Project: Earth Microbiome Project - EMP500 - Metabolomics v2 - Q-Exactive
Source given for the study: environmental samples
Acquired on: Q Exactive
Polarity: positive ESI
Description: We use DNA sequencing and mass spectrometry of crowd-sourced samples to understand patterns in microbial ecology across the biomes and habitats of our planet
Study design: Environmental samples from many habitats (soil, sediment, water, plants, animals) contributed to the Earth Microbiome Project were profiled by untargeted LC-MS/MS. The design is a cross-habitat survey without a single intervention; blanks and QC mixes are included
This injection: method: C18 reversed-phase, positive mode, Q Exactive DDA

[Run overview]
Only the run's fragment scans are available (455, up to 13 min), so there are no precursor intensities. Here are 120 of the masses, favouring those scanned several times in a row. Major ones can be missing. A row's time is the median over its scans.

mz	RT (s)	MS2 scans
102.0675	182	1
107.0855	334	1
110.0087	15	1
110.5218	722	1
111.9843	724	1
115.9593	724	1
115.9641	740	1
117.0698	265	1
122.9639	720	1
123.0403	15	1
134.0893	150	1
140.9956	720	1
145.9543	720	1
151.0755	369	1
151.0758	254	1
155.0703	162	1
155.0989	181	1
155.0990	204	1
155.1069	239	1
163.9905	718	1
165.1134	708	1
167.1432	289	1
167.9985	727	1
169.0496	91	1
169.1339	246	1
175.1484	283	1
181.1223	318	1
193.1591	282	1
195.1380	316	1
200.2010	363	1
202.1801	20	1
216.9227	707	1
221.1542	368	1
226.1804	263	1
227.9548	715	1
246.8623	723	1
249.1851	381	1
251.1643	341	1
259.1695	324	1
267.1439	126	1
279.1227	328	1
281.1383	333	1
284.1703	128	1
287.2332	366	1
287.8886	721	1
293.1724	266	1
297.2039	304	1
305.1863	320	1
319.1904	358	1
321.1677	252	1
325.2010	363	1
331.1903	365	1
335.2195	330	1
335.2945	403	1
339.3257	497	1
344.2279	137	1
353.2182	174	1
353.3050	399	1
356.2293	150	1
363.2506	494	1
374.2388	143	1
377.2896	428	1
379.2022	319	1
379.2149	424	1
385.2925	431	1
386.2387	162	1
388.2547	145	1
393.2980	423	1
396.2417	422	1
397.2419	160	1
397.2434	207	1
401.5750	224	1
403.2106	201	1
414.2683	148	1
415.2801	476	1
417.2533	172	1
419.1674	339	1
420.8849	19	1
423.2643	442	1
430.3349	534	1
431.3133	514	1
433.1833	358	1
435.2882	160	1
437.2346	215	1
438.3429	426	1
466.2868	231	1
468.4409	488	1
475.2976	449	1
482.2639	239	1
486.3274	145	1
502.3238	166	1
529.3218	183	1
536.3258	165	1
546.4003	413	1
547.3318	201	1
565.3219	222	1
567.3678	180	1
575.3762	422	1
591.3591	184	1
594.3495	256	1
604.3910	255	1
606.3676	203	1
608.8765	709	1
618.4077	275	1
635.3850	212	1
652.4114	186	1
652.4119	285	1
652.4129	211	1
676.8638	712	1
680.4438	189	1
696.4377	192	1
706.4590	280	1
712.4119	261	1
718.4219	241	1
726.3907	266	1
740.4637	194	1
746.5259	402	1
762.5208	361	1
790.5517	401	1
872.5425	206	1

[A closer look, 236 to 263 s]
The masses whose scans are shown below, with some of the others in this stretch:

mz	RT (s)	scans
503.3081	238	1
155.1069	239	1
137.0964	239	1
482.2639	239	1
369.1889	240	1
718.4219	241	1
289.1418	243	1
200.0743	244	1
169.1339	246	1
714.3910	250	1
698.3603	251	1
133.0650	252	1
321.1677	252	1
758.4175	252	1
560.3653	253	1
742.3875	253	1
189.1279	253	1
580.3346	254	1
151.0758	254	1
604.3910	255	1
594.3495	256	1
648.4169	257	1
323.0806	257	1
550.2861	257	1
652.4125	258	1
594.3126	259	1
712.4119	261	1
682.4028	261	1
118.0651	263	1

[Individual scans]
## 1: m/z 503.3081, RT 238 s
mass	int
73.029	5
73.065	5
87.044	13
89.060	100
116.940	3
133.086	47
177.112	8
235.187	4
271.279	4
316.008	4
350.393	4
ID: Small ions: 89.060 C4H9O2+, 87.044 C4H7O2+. Commonly read as 89.060 (polyethylene glycol unit), though other structures fit. Candidate ion formulas, none certain: C22H47O12+, score 0.28. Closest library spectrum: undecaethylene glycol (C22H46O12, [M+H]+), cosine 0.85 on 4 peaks; too weak to name it.

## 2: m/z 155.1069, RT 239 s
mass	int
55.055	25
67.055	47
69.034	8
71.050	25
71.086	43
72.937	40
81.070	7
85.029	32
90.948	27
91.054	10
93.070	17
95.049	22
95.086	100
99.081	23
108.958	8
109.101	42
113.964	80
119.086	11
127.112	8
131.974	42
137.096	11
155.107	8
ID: The ion is C9H15O2+.
Fragment ions:
- m/z 55.055 C4H7+
- m/z 67.055 C5H7+ loss of C4H8O2
- m/z 69.034 C4H5O+ loss of C5H10O
- m/z 71.050 C4H7O+ loss of C5H8O
- m/z 71.086 C5H11+ loss of C4H4O2
- m/z 81.070 C6H9+ loss of C3H6O2
- m/z 85.029 C4H5O2+ loss of C5H10
- m/z 91.054 C7H7+
- m/z 93.070 C7H9+ loss of C2H6O2
- m/z 95.049 C6H7O+ loss of C3H8O
- m/z 95.086 C7H11+ loss of C2H4O2
- m/z 99.081 C6H11O+ loss of C3H4O
- m/z 109.101 C8H13+ loss of CH2O2
- m/z 119.086 C9H11+ loss of 2 H2O
- m/z 127.112 C8H15O+ loss of CO
- m/z 137.096 C9H13O+ loss of H2O
- m/z 155.107 C9H15O2+ precursor
Chance of each structure:
- 5-pentyl-3H-furan-2-one, CCCCCC1=CCC(=O)O1 as [M+H]+ 0.10
- 4-oxononanoic acid, CCCCCC(=O)CCC(=O)O as [M+H-H2O]+ 0.06
- not listed 0.84

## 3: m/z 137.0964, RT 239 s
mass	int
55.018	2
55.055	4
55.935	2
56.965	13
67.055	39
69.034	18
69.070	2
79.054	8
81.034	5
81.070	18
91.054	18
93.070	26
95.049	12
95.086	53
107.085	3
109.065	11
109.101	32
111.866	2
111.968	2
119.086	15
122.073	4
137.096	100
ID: The ion is C9H13O+.
Fragment ions:
- m/z 55.055 C4H7+ loss of C5H6O
- m/z 67.055 C5H7+ loss of C4H6O
- m/z 69.034 C4H5O+ loss of C5H8
- m/z 79.054 C6H7+ loss of C3H6O
- m/z 81.034 C5H5O+ loss of C4H8
- m/z 81.070 C6H9+ loss of C3H4O
- m/z 91.054 C7H7+ loss of C2H6O
- m/z 93.070 C7H9+ loss of C2H4O
- m/z 95.049 C6H7O+ loss of C3H6
- m/z 95.086 C7H11+ loss of C2H2O
- m/z 107.085 C8H11+ loss of CH2O
- m/z 109.065 C7H9O+ loss of C2H4
- m/z 109.101 C8H13+ loss of CO
- m/z 119.086 C9H11+ loss of H2O
- m/z 137.096 C9H13O+ precursor

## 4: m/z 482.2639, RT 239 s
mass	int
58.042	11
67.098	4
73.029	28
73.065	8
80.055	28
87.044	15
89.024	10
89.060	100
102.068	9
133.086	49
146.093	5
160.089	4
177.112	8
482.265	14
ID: Small ions: 89.060 C4H9O2+, 89.024 C3H5O3+, 87.044 C4H7O2+, 73.065 C4H9O+, 73.029 C3H5O2+. Commonly read as 89.060 (polyethylene glycol unit), though other structures fit.

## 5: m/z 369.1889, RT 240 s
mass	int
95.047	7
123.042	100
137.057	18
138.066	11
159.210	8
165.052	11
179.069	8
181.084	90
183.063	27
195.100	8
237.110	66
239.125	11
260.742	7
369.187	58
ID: C17H30NaO7+; most likely C17H30O7 as [M+Na]+. No structure assigned.
Fragment ions:
- m/z 95.047 C4H8NaO+
- m/z 123.042 C5H8NaO2+
- m/z 137.057 C6H10NaO2+
- m/z 165.052 C7H10NaO3+
- m/z 179.069 C8H12NaO3+
- m/z 181.084 C8H14NaO3+
- m/z 183.063 C7H12NaO4+
- m/z 195.100 C9H16NaO3+
- m/z 237.110 C11H18NaO4+
- m/z 239.125 C11H20NaO4+
- m/z 369.187 C17H30NaO7+ precursor

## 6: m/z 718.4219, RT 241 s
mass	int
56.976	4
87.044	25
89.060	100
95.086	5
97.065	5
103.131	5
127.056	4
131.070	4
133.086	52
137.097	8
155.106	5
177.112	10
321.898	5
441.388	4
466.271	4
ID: Small ions: 137.097 C9H13O+, 95.086 C7H11+, 89.060 C4H9O2+, 87.044 C4H7O2+. Commonly read as 89.060 (polyethylene glycol unit), though other structures fit.

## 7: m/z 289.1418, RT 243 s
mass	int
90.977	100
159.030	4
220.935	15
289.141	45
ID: Best ion formula, uncertain: C15H22NaO4+. This scan alone may not settle the call. Some main peaks are unassigned, so the spectrum may be mixed.

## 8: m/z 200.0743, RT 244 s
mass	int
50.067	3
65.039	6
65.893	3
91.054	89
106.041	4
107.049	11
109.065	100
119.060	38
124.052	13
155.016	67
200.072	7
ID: The ion is C9H14NO2S+.
Fragment ions:
- m/z 65.039 C5H5+
- m/z 91.054 C7H7+
- m/z 107.049 C7H7O+ loss of C2H7NOS
- m/z 109.065 C7H9O+ loss of C2H5NOS
- m/z 124.052 C7H8O2+•
- m/z 155.016 C7H7O2S+ loss of C2H7N
- m/z 200.072 C9H14NO2S+ precursor

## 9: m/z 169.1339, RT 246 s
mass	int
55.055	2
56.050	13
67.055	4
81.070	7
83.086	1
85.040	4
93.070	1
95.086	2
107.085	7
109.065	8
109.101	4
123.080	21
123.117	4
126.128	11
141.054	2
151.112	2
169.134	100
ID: C9H17N2O+; most likely C9H16N2O as [M+H]+. No structure assigned.
Fragment ions:
- m/z 55.055 C4H7+
- m/z 56.050 C3H6N+
- m/z 67.055 C5H7+
- m/z 81.070 C6H9+ loss of C3H8N2O
- m/z 83.086 C6H11+ loss of C3H6N2O
- m/z 85.040 C3H5N2O+ loss of C6H12
- m/z 93.070 C7H9+ loss of C2H8N2O
- m/z 95.086 C7H11+ loss of C2H6N2O
- m/z 107.085 C8H11+ loss of CH6N2O
- m/z 109.065 C7H9O+ loss of C2H8N2
- m/z 109.101 C8H13+ loss of CH4N2O
- m/z 123.080 C8H11O+ loss of CH6N2
- m/z 126.128 C8H16N+ loss of HNCO
- m/z 169.134 C9H17N2O+ precursor

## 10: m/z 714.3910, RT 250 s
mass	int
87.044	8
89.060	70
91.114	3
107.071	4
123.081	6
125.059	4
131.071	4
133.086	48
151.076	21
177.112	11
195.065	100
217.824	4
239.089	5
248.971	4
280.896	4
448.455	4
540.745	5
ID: Best ion formula, uncertain: C30H61NNaO16+. This ion alone may not settle the call.
Fragment ions:
- m/z 87.044 C4H7O2+
- m/z 89.060 C4H9O2+
- m/z 107.071 C4H11O3+
- m/z 123.081 C8H11O+
- m/z 125.059 C7H9O2+
- m/z 131.071 C6H11O3+
- m/z 151.076 C9H11O2+
- m/z 177.112 C8H17O4+
- m/z 195.065 C10H11O4+

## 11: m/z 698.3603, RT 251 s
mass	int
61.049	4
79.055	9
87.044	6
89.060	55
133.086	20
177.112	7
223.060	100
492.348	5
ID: Small ions: 89.060 C4H9O2+, 87.044 C4H7O2+, 79.055 C6H7+. Commonly read as 89.060 (polyethylene glycol unit), though other structures fit.

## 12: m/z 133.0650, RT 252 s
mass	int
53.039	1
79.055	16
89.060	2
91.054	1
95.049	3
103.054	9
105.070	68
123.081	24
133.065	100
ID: The ion is C9H9O+.
Fragment ions:
- m/z 79.055 C6H7+ loss of C3H2O
- m/z 95.049 C6H7O+ loss of C3H2
- m/z 103.054 C8H7+ loss of CH2O
- m/z 105.070 C8H9+ loss of CO
- m/z 133.065 C9H9O+ precursor

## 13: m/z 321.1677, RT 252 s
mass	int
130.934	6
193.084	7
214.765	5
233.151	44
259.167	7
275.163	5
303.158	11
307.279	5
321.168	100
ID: C16H26NaO5+; most likely C16H26O5 as [M+Na]+. No structure assigned.
Fragment ions:
- m/z 193.084 C9H14NaO3+
- m/z 233.151 C13H22NaO2+ loss of C3H4O3
- m/z 259.167 C15H24NaO2+ loss of CH2O3
- m/z 275.163 C15H24NaO3+ loss of CH2O2
- m/z 303.158 C16H24NaO4+ loss of H2O
- m/z 321.168 C16H26NaO5+ precursor
Chance of each structure for C16H26O5 [M+Na]+:
- CC1CCC2(C)C(C)C(O)OC3OC4(C)CCC1C32OO4 0.20
- CC1CCC2C(C)C(O)OC3OC4(C)CCC1C32COO4 0.05
- CC1CCC2C(C)C(O)OC3OC4(C)CCCC1C32OO4 0.05
- not listed 0.70

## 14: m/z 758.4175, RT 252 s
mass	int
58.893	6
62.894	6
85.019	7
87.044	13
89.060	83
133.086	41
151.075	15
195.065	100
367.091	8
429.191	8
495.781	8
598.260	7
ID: Small ions: 89.060 C4H9O2+, 87.044 C4H7O2+. Commonly read as 89.060 (polyethylene glycol unit), though other structures fit.

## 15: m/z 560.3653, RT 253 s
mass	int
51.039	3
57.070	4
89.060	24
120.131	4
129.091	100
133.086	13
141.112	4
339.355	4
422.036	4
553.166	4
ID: C25H54NO12+; most likely C25H50O12 as [M+NH4]+. No structure assigned.
Fragment ions:
- m/z 89.060 C4H9O2+
- m/z 129.091 C7H13O2+
Chance of each structure for C25H50O12 [M+NH4]+:
- CCC(C)C(=O)OCCOCCOCCOCCOCCOCCOCCOCCOCCOCCO 0.19
- CCCCC(=O)OCCOCCOCCOCCOCCOCCOCCOCCOCCOCCO (in silico) 0.07
- CC(C)CC(=O)OCCOCCOCCOCCOCCOCCOCCOCCOCCOCCO (in silico) 0.05
- not listed 0.69

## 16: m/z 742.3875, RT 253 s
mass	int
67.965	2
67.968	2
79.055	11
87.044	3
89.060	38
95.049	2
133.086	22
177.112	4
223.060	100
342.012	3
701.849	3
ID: Small ions: 89.060 C4H9O2+, 79.055 C6H7+. Commonly read as 89.060 (polyethylene glycol unit), though other structures fit.

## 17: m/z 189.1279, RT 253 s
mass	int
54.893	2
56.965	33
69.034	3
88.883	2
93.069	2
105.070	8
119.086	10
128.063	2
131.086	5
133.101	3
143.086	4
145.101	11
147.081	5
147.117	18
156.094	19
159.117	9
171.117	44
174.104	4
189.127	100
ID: The ion is C13H17O+.
Fragment ions:
- m/z 69.034 C4H5O+
- m/z 105.070 C8H9+ loss of C5H8O
- m/z 119.086 C9H11+ loss of C4H6O
- m/z 131.086 C10H11+ loss of C3H6O
- m/z 143.086 C11H11+ loss of C2H6O
- m/z 145.101 C11H13+ loss of C2H4O
- m/z 147.081 C10H11O+ loss of C3H6
- m/z 147.117 C11H15+ loss of C2H2O
- m/z 156.094 C12H12+•
- m/z 159.117 C12H15+ loss of CH2O
- m/z 171.117 C13H15+ loss of H2O
- m/z 189.127 C13H17O+ precursor

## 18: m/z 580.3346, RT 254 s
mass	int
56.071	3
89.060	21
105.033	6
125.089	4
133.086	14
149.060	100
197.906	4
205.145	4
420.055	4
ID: [M+NH4]+ of C27H46O12, probably O=C(OCCOCCOCCOCCOCCOCCOCCOCCOCCOCCO)c1ccccc1.
Fragment ions:
- m/z 89.060 C4H9O2+ (piece *CCOCCO)
- m/z 105.033 C7H5O+ benzoyl
- m/z 149.060 C9H9O2+ (piece *CCOC(=O)c1ccccc1)
Chance of each structure for C27H46O12 [M+NH4]+:
- O=C(OCCOCCOCCOCCOCCOCCOCCOCCOCCOCCO)c1ccccc1 0.71
- not listed 0.29

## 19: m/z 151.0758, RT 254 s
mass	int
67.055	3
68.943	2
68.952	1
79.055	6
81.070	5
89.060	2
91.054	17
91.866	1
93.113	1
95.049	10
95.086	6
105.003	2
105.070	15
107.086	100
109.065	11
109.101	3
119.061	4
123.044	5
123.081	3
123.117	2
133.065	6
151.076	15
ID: C9H11O2+; most likely C9H10O2 as [M+H]+. No structure assigned. Likely class: Benzene and substituted derivatives.
Fragment ions:
- m/z 79.055 C6H7+ loss of C3H4O2
- m/z 81.070 C6H9+ loss of C3H2O2
- m/z 91.054 C7H7+ loss of C2H4O2
- m/z 95.049 C6H7O+ loss of C3H4O
- m/z 95.086 C7H11+ loss of C2O2
- m/z 105.070 C8H9+ loss of CH2O2
- m/z 107.086 C8H11+ loss of CO2
- m/z 109.065 C7H9O+ loss of C2H2O
- m/z 123.044 C7H7O2+ loss of C2H4
- m/z 133.065 C9H9O+ loss of H2O
- m/z 151.076 C9H11O2+ precursor
Chance of each structure for C9H10O2 [M+H]+:
- 3,4-Dimethylbenzoic acid, Cc1ccc(C(=O)O)cc1C 0.23
- Hydrocinnamic acid, O=C(O)CCc1ccccc1 0.09
- 3,5-dimethylbenzoic acid, Cc1cc(C)cc(C(=O)O)c1 0.08
- 2,3-dimethylbenzoic acid, Cc1cccc(C(=O)O)c1C 0.07
- 2,4-dimethylbenzoic acid, Cc1ccc(C(=O)O)c(C)c1 0.05
- not listed 0.48

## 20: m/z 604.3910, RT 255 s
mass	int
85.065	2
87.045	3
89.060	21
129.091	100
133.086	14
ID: C27H58NO13+; most likely C27H54O13 as [M+NH4]+. No structure assigned.
Fragment ions:
- m/z 89.060 C4H9O2+
- m/z 129.091 C7H13O2+
Chance of each structure for C27H54O13 [M+NH4]+:
- CCC(C)C(=O)OCCOCCOCCOCCOCCOCCOCCOCCOCCOCCOCCO 0.23
- CC(C)CC(=O)OCCOCCOCCOCCOCCOCCOCCOCCOCCOCCOCCO (in silico) 0.06
- CCCCC(=O)OCCOCCOCCOCCOCCOCCOCCOCCOCCOCCOCCO (in silico) 0.05
- not listed 0.66

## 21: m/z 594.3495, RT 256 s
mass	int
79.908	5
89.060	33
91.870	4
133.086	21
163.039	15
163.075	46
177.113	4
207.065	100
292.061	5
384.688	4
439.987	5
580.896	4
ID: Best ion formula, uncertain: C28H52NO12+.
Fragment ions:
- m/z 89.060 C4H9O2+
- m/z 163.039 C9H7O3+
- m/z 163.075 C10H11O2+
- m/z 207.065 C11H11O4+

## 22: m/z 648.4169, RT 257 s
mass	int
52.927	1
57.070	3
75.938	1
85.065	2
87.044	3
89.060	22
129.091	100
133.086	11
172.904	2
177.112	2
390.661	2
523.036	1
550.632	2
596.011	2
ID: C29H62NO14+; most likely C29H58O14 as [M+NH4]+. No structure assigned.
Fragment ions:
- m/z 89.060 C4H9O2+
- m/z 129.091 C7H13O2+
Chance of each structure for C29H58O14 [M+NH4]+:
- CCC(C)C(=O)OCCOCCOCCOCCOCCOCCOCCOCCOCCOCCOCCOCCO 0.18
- CC(C)CC(=O)OCCOCCOCCOCCOCCOCCOCCOCCOCCOCCOCCOCCO (in silico) 0.06
- CCCCC(=O)OCCOCCOCCOCCOCCOCCOCCOCCOCCOCCOCCOCCO (in silico) 0.05
- not listed 0.71

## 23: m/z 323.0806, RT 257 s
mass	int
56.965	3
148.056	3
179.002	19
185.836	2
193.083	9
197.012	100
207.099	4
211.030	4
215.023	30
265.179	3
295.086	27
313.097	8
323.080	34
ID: Reads as metal adduct ion.

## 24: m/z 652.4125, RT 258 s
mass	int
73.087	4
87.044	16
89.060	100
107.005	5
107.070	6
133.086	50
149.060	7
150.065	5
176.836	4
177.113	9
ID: [M+NH4]+ of C28H58O15, probably HO-PEG14-OH, OCCOCCOCCOCCOCCOCCOCCOCCOCCOCCOCCOCCOCCOCCO.
Fragment ions:
- m/z 87.044 C4H7O2+
- m/z 89.060 C4H9O2+ (piece *CCOCCO)
- m/z 107.070 C4H11O3+ (piece *OCCOCCO)
- m/z 149.060 C9H9O2+
- m/z 177.113 C8H17O4+ (piece *CCOCCOCCOCCO)
Chance of each structure for C28H58O15 [M+NH4]+:
- HO-PEG14-OH, OCCOCCOCCOCCOCCOCCOCCOCCOCCOCCOCCOCCOCCOCCO 0.85
- not listed 0.15

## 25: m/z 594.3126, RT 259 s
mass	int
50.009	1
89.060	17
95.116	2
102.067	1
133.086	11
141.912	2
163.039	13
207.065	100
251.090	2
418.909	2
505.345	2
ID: Best ion formula, uncertain: C27H48NO13+.
Fragment ions:
- m/z 89.060 C4H9O2+
- m/z 163.039 C9H7O3+
- m/z 207.065 C11H11O4+

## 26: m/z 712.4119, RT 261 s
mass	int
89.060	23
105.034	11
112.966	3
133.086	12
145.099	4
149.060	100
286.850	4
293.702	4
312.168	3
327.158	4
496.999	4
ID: Small ions: 89.060 C4H9O2+. Commonly read as 89.060 (polyethylene glycol unit), though other structures fit.

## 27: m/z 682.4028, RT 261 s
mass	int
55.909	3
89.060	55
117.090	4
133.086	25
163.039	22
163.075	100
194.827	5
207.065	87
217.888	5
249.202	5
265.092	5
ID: Small ions: 89.060 C4H9O2+. Commonly read as 89.060 (polyethylene glycol unit), though other structures fit.

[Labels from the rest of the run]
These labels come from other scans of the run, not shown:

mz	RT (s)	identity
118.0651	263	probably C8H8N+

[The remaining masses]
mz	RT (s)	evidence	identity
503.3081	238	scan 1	unknown
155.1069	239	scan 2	C9H15O2+
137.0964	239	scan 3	C9H13O+
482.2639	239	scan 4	unknown
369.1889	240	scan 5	probably C17H30O7 [M+Na]+
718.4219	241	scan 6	unknown
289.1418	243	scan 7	tentatively C15H22NaO4+ (the spectrum may be mixed)
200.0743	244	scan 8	C9H14NO2S+
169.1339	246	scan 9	probably C9H16N2O [M+H]+
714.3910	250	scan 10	tentatively C30H61NNaO16+
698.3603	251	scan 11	unknown
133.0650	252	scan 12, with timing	probably [M+H-H2O]+ of the molecule that gives 151.0758 (C9H10O2)
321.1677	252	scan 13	probably C16H26O5 [M+Na]+
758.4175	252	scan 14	unknown
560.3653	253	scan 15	probably C25H50O12 [M+NH4]+
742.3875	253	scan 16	unknown
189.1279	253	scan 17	C13H17O+
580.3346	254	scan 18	likely O=C(OCCOCCOCCOCCOCCOCCOCCOCCOCCOCCO)c1ccccc1, C27H46O12 [M+NH4]+, usually a lab contaminant
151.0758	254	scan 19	probably C9H10O2 [M+H]+
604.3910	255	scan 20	probably C27H54O13 [M+NH4]+
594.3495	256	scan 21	tentatively C28H52NO12+
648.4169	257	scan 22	probably C29H58O14 [M+NH4]+
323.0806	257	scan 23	probably a metal adduct ion
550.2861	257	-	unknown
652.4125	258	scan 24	likely HO-PEG14-OH, C28H58O15 [M+NH4]+, usually a lab contaminant
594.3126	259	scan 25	tentatively C27H48NO13+
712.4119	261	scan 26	unknown
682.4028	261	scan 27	unknown

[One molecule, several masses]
- At 254 s, 2 masses probably come from one molecule, C9H10O2: 151.0758 [M+H]+ and 133.0650 [M+H-H2O]+.